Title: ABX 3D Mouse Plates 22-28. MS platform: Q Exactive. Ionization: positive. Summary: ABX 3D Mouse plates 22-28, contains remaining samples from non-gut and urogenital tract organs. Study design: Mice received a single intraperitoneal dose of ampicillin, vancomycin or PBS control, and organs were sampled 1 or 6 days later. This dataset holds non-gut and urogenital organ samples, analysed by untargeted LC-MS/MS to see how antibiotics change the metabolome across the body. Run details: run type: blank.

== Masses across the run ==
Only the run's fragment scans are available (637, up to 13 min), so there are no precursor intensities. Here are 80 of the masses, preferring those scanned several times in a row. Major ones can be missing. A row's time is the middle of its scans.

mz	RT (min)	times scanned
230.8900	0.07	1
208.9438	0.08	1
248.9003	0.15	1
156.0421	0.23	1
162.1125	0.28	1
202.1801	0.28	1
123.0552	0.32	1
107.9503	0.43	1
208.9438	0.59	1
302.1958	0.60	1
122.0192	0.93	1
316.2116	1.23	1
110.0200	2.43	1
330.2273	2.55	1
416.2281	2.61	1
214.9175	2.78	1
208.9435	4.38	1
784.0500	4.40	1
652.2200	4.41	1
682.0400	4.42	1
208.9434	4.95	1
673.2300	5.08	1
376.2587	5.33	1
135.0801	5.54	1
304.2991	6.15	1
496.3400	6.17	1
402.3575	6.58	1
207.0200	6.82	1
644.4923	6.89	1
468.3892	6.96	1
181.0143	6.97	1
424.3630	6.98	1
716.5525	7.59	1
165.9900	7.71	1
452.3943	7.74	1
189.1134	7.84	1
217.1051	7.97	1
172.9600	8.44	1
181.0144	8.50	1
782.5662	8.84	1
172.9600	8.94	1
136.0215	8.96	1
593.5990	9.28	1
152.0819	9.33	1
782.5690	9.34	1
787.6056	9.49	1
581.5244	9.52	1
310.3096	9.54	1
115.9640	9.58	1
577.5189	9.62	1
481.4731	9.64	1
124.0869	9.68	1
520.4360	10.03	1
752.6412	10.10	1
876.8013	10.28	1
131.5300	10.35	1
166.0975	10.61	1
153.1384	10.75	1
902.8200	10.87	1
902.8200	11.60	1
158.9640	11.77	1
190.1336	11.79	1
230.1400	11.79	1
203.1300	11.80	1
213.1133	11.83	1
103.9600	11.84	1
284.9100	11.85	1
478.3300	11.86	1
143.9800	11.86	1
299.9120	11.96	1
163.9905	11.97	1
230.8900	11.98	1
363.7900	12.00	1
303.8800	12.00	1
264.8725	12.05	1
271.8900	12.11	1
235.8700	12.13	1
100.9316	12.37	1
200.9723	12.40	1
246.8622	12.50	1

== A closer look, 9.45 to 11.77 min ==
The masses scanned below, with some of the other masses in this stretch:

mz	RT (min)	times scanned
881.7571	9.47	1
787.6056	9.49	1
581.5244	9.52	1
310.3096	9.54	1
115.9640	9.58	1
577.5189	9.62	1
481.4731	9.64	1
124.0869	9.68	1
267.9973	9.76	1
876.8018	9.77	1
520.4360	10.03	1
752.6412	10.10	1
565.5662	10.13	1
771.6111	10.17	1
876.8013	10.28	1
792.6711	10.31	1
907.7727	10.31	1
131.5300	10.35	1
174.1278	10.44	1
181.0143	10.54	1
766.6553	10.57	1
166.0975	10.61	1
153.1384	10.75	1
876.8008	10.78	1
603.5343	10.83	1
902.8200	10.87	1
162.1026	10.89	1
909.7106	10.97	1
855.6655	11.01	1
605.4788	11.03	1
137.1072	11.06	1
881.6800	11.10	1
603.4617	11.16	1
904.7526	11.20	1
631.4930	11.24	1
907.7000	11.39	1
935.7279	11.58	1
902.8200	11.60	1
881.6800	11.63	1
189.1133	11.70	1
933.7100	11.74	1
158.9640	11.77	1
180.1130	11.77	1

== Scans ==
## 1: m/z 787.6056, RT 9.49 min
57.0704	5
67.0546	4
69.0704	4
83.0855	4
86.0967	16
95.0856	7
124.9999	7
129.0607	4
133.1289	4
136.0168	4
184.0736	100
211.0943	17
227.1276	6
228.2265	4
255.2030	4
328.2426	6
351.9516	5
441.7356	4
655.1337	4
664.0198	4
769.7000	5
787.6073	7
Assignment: Low-mass fragments fit 95.0856 C7H11+, 86.0967 C5H12N+.

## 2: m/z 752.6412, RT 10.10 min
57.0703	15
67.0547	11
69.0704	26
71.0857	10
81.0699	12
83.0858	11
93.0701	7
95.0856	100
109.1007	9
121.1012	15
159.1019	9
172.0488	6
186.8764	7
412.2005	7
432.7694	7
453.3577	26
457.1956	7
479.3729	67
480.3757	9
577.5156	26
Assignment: Best ion formula, uncertain: C45H86NO7+.
Peak assignments: m/z 57.0703 C4H9+; m/z 67.0547 C5H7+; m/z 69.0704 C5H9+; m/z 71.0857 C5H11+; m/z 81.0699 C6H9+; m/z 83.0858 C6H11+; m/z 93.0701 C7H9+; m/z 95.0856 C7H11+; m/z 109.1007 C8H13+; m/z 121.1012 C9H13+; m/z 159.1019 C8H15O3+; m/z 453.3577 C27H49O5+; m/z 479.3729 C29H51O5+; m/z 577.5156 C37H69O4+

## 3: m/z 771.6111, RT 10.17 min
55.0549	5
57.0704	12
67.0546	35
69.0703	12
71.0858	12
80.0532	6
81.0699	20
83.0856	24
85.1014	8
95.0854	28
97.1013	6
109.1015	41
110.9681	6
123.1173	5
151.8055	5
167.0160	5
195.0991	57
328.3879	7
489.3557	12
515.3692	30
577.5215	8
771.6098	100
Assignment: Best ion formula, uncertain: C46H84NaO7+.
Peak assignments: m/z 55.0549 C4H7+; m/z 57.0704 C4H9+; m/z 67.0546 C5H7+; m/z 69.0703 C5H9+; m/z 71.0858 C5H11+; m/z 81.0699 C6H9+; m/z 83.0856 C6H11+; m/z 85.1014 C6H13+; m/z 95.0854 C7H11+; m/z 97.1013 C7H13+; m/z 109.1015 C8H13+; m/z 110.9681 C2NaO4+; m/z 123.1173 C9H15+; m/z 195.0991 C9H16NaO3+; m/z 515.3692 C30H52NaO5+; m/z 577.5215 C37H69O4+; m/z 771.6098 C46H84NaO7+ (precursor)

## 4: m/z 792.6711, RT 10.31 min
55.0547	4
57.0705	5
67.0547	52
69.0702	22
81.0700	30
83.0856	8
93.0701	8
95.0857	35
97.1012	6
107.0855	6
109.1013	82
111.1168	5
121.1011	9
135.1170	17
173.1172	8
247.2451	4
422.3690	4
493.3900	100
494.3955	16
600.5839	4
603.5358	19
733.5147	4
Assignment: Best ion formula, uncertain: C48H90NO7+.
Peak assignments: m/z 55.0547 C4H7+; m/z 57.0705 C4H9+; m/z 67.0547 C5H7+; m/z 69.0702 C5H9+; m/z 81.0700 C6H9+; m/z 83.0856 C6H11+; m/z 93.0701 C7H9+; m/z 95.0857 C7H11+; m/z 97.1012 C7H13+; m/z 107.0855 C8H11+; m/z 109.1013 C8H13+; m/z 111.1168 C8H15+; m/z 121.1011 C9H13+; m/z 135.1170 C10H15+; m/z 173.1172 C9H17O3+; m/z 493.3900 C30H53O5+; m/z 603.5358 C39H71O4+

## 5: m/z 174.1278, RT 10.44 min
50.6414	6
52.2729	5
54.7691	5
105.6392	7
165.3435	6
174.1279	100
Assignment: The ion is C12H16N+. This scan alone may not settle the call.

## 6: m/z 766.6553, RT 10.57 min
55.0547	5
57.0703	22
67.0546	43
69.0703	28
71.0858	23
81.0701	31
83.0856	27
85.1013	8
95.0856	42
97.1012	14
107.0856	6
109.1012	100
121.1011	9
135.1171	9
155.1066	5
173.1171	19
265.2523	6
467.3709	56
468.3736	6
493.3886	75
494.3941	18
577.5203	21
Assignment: Best ion formula, uncertain: C46H88NO7+.
Peak assignments: m/z 55.0547 C4H7+; m/z 57.0703 C4H9+; m/z 67.0546 C5H7+; m/z 69.0703 C5H9+; m/z 71.0858 C5H11+; m/z 81.0701 C6H9+; m/z 83.0856 C6H11+; m/z 85.1013 C6H13+; m/z 95.0856 C7H11+; m/z 97.1012 C7H13+; m/z 107.0856 C8H11+; m/z 109.1012 C8H13+; m/z 121.1011 C9H13+; m/z 135.1171 C10H15+; m/z 155.1066 C9H15O2+; m/z 173.1171 C9H17O3+; m/z 265.2523 C18H33O+; m/z 467.3709 C28H51O5+; m/z 493.3886 C30H53O5+; m/z 577.5203 C37H69O4+

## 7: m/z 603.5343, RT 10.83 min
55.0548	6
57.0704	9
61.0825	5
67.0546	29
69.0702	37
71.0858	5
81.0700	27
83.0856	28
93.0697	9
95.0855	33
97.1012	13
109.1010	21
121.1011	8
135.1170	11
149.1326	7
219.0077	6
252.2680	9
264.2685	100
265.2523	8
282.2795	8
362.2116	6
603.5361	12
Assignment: The ion is C39H71O4+. (p = 0.93). Class: Glycerolipids.
Peak assignments: m/z 55.0548 C4H7+; m/z 57.0704 C4H9+; m/z 67.0546 C5H7+; m/z 69.0702 C5H9+; m/z 71.0858 C5H11+; m/z 81.0700 C6H9+; m/z 83.0856 C6H11+; m/z 93.0697 C7H9+; m/z 95.0855 C7H11+; m/z 97.1012 C7H13+; m/z 109.1010 C8H13+; m/z 121.1011 C9H13+; m/z 135.1170 C10H15+; m/z 149.1326 C11H17+; m/z 265.2523 C18H33O+; m/z 603.5361 C39H71O4+ (precursor)

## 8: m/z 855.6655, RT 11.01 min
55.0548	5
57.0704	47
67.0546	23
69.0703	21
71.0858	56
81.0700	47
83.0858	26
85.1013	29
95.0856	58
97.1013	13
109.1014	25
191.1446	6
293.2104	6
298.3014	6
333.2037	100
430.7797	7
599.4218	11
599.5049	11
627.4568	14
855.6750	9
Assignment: Low-mass fragments fit 109.1014 C8H13+, 97.1013 C7H13+, 95.0856 C7H11+, 85.1013 C6H13+, 83.0858 C6H11+, 81.0700 C6H9+, 71.0858 C5H11+, 69.0703 C5H9+, 67.0546 C5H7+, 57.0704 C4H9+, 55.0548 C4H7+.

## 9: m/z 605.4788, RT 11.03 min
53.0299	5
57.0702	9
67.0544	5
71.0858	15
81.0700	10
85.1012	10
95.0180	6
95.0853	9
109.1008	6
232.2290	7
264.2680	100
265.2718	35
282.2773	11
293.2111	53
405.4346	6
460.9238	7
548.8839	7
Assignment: Best ion formula, uncertain: C37H65O6+. This scan alone may not settle the call. Some main peaks are unassigned, so the spectrum may be mixed.

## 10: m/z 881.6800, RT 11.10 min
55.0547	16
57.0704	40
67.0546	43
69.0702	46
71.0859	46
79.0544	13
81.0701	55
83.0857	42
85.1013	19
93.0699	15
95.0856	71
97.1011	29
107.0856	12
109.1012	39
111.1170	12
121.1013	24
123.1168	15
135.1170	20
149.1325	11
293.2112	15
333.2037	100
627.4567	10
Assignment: Low-mass fragments fit 149.1325 C11H17+, 135.1170 C10H15+, 123.1168 C9H15+, 121.1013 C9H13+, 111.1170 C8H15+, 109.1012 C8H13+, 107.0856 C8H11+, 97.1011 C7H13+, 95.0856 C7H11+, 93.0699 C7H9+, 85.1013 C6H13+, 83.0857 C6H11+, 81.0701 C6H9+, 79.0544 C6H7+, 71.0859 C5H11+, 69.0702 C5H9+, 67.0546 C5H7+, 57.0704 C4H9+, 55.0547 C4H7+.

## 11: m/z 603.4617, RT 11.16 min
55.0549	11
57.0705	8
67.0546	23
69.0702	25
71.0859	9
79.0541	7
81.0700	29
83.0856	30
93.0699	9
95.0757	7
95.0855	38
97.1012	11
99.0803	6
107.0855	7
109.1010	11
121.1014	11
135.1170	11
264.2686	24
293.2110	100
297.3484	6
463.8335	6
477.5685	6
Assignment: Tentative formulas, best first: C37H63O6+, score 0.68. Top candidate: [M+H]+ of C37H62O6. If C37H63O6+: assigned ions: 293.2110 C18H29O3+, 135.1170 C10H15+, 121.1014 C9H13+, 109.1010 C8H13+, 107.0855 C8H11+, 99.0803 C6H11O+, 97.1012 C7H13+, 95.0855 C7H11+, 93.0699 C7H9+, 83.0856 C6H11+, 81.0700 C6H9+, 79.0541 C6H7+, 71.0859 C5H11+, 69.0702 C5H9+, 67.0546 C5H7+, 57.0705 C4H9+, 55.0549 C4H7+.

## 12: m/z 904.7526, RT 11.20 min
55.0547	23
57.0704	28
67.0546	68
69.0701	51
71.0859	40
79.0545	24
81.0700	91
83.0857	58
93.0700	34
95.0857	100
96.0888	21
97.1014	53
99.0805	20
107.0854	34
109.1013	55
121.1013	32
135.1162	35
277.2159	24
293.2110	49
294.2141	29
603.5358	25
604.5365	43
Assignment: Best ion formula, uncertain: C55H102NO8+.
Peak assignments: m/z 55.0547 C4H7+; m/z 57.0704 C4H9+; m/z 67.0546 C5H7+; m/z 69.0701 C5H9+; m/z 71.0859 C5H11+; m/z 79.0545 C6H7+; m/z 81.0700 C6H9+; m/z 83.0857 C6H11+; m/z 93.0700 C7H9+; m/z 95.0857 C7H11+; m/z 97.1014 C7H13+; m/z 99.0805 C6H11O+; m/z 107.0854 C8H11+; m/z 109.1013 C8H13+; m/z 121.1013 C9H13+; m/z 135.1162 C10H15+; m/z 277.2159 C18H29O2+; m/z 293.2110 C18H29O3+; m/z 603.5358 C39H71O4+

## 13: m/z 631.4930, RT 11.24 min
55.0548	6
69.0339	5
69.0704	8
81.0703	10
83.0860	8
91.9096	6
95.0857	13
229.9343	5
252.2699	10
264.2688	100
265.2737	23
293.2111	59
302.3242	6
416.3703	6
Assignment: Low-mass fragments fit 95.0857 C7H11+, 83.0860 C6H11+, 81.0703 C6H9+, 69.0704 C5H9+, 69.0339 C4H5O+, 55.0548 C4H7+.

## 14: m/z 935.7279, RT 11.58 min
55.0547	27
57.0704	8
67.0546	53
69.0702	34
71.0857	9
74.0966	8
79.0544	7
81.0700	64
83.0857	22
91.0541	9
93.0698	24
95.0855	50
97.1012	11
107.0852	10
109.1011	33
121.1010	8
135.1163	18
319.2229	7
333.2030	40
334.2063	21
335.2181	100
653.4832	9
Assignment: Ion C57H100NaO8+, likely [M+Na]+ of C57H100O8; structure open. (p = 0.77).
Peak assignments: m/z 55.0547 C4H7+; m/z 57.0704 C4H9+; m/z 67.0546 C5H7+; m/z 69.0702 C5H9+; m/z 71.0857 C5H11+; m/z 79.0544 C6H7+; m/z 81.0700 C6H9+; m/z 83.0857 C6H11+; m/z 91.0541 C7H7+; m/z 93.0698 C7H9+; m/z 95.0855 C7H11+; m/z 97.1012 C7H13+; m/z 107.0852 C8H11+; m/z 109.1011 C8H13+; m/z 121.1010 C9H13+; m/z 135.1163 C10H15+; m/z 319.2229 C18H32NaO3+; m/z 333.2030 C18H30NaO4+; m/z 335.2181 C18H32NaO4+

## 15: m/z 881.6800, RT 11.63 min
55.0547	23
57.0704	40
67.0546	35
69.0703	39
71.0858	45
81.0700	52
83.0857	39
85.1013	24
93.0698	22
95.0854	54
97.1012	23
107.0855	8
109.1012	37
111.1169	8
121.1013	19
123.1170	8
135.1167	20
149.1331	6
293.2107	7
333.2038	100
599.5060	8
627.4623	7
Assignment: Low-mass fragments fit 149.1331 C11H17+, 135.1167 C10H15+, 123.1170 C9H15+, 121.1013 C9H13+, 111.1169 C8H15+, 109.1012 C8H13+, 107.0855 C8H11+, 97.1012 C7H13+, 95.0854 C7H11+, 93.0698 C7H9+, 85.1013 C6H13+, 83.0857 C6H11+, 81.0700 C6H9+, 71.0858 C5H11+, 69.0703 C5H9+, 67.0546 C5H7+, 57.0704 C4H9+, 55.0547 C4H7+.

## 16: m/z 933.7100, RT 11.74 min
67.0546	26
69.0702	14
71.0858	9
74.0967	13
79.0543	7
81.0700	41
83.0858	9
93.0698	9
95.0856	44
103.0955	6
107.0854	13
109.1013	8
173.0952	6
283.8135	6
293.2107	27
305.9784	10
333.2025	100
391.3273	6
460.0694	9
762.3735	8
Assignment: Low-mass fragments fit 109.1013 C8H13+, 107.0854 C8H11+, 95.0856 C7H11+, 93.0698 C7H9+, 83.0858 C6H11+, 81.0700 C6H9+, 79.0543 C6H7+, 74.0967 C4H12N+, 71.0858 C5H11+, 69.0702 C5H9+, 67.0546 C5H7+.

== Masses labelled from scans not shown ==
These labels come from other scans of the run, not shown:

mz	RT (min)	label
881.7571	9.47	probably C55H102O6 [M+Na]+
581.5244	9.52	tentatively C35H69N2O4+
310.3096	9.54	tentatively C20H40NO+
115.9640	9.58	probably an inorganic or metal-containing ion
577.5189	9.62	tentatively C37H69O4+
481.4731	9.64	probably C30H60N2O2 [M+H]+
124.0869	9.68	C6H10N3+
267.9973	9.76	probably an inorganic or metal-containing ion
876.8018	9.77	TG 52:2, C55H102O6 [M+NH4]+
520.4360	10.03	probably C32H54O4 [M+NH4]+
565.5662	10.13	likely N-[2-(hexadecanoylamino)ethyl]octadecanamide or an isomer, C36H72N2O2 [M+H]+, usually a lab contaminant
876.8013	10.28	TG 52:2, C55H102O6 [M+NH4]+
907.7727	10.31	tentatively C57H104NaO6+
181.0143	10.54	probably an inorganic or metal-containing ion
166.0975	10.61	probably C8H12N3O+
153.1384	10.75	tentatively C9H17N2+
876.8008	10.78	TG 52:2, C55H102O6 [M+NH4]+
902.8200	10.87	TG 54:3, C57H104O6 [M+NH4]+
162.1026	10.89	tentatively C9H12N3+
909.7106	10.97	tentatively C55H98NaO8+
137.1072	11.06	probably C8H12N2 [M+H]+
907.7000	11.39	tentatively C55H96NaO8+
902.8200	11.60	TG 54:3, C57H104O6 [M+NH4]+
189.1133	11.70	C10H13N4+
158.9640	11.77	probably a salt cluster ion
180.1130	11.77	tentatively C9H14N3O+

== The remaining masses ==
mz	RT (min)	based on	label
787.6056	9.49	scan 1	unlabelled
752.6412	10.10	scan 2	tentatively C45H86NO7+
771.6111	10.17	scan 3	tentatively C46H84NaO7+
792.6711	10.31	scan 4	tentatively C48H90NO7+
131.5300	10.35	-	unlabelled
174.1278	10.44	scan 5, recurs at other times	probably C12H16N+ (perhaps background, or a peak's tail)
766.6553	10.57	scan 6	tentatively C46H88NO7+
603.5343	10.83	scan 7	C39H71O4+
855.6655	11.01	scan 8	unlabelled
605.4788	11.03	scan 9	tentatively C37H65O6+ (the spectrum may be mixed)
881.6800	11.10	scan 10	unlabelled
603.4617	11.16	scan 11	unlabelled
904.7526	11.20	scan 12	tentatively C55H102NO8+
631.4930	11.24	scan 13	unlabelled
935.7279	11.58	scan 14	probably C57H100O8 [M+Na]+
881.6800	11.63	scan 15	unlabelled
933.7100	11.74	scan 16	unlabelled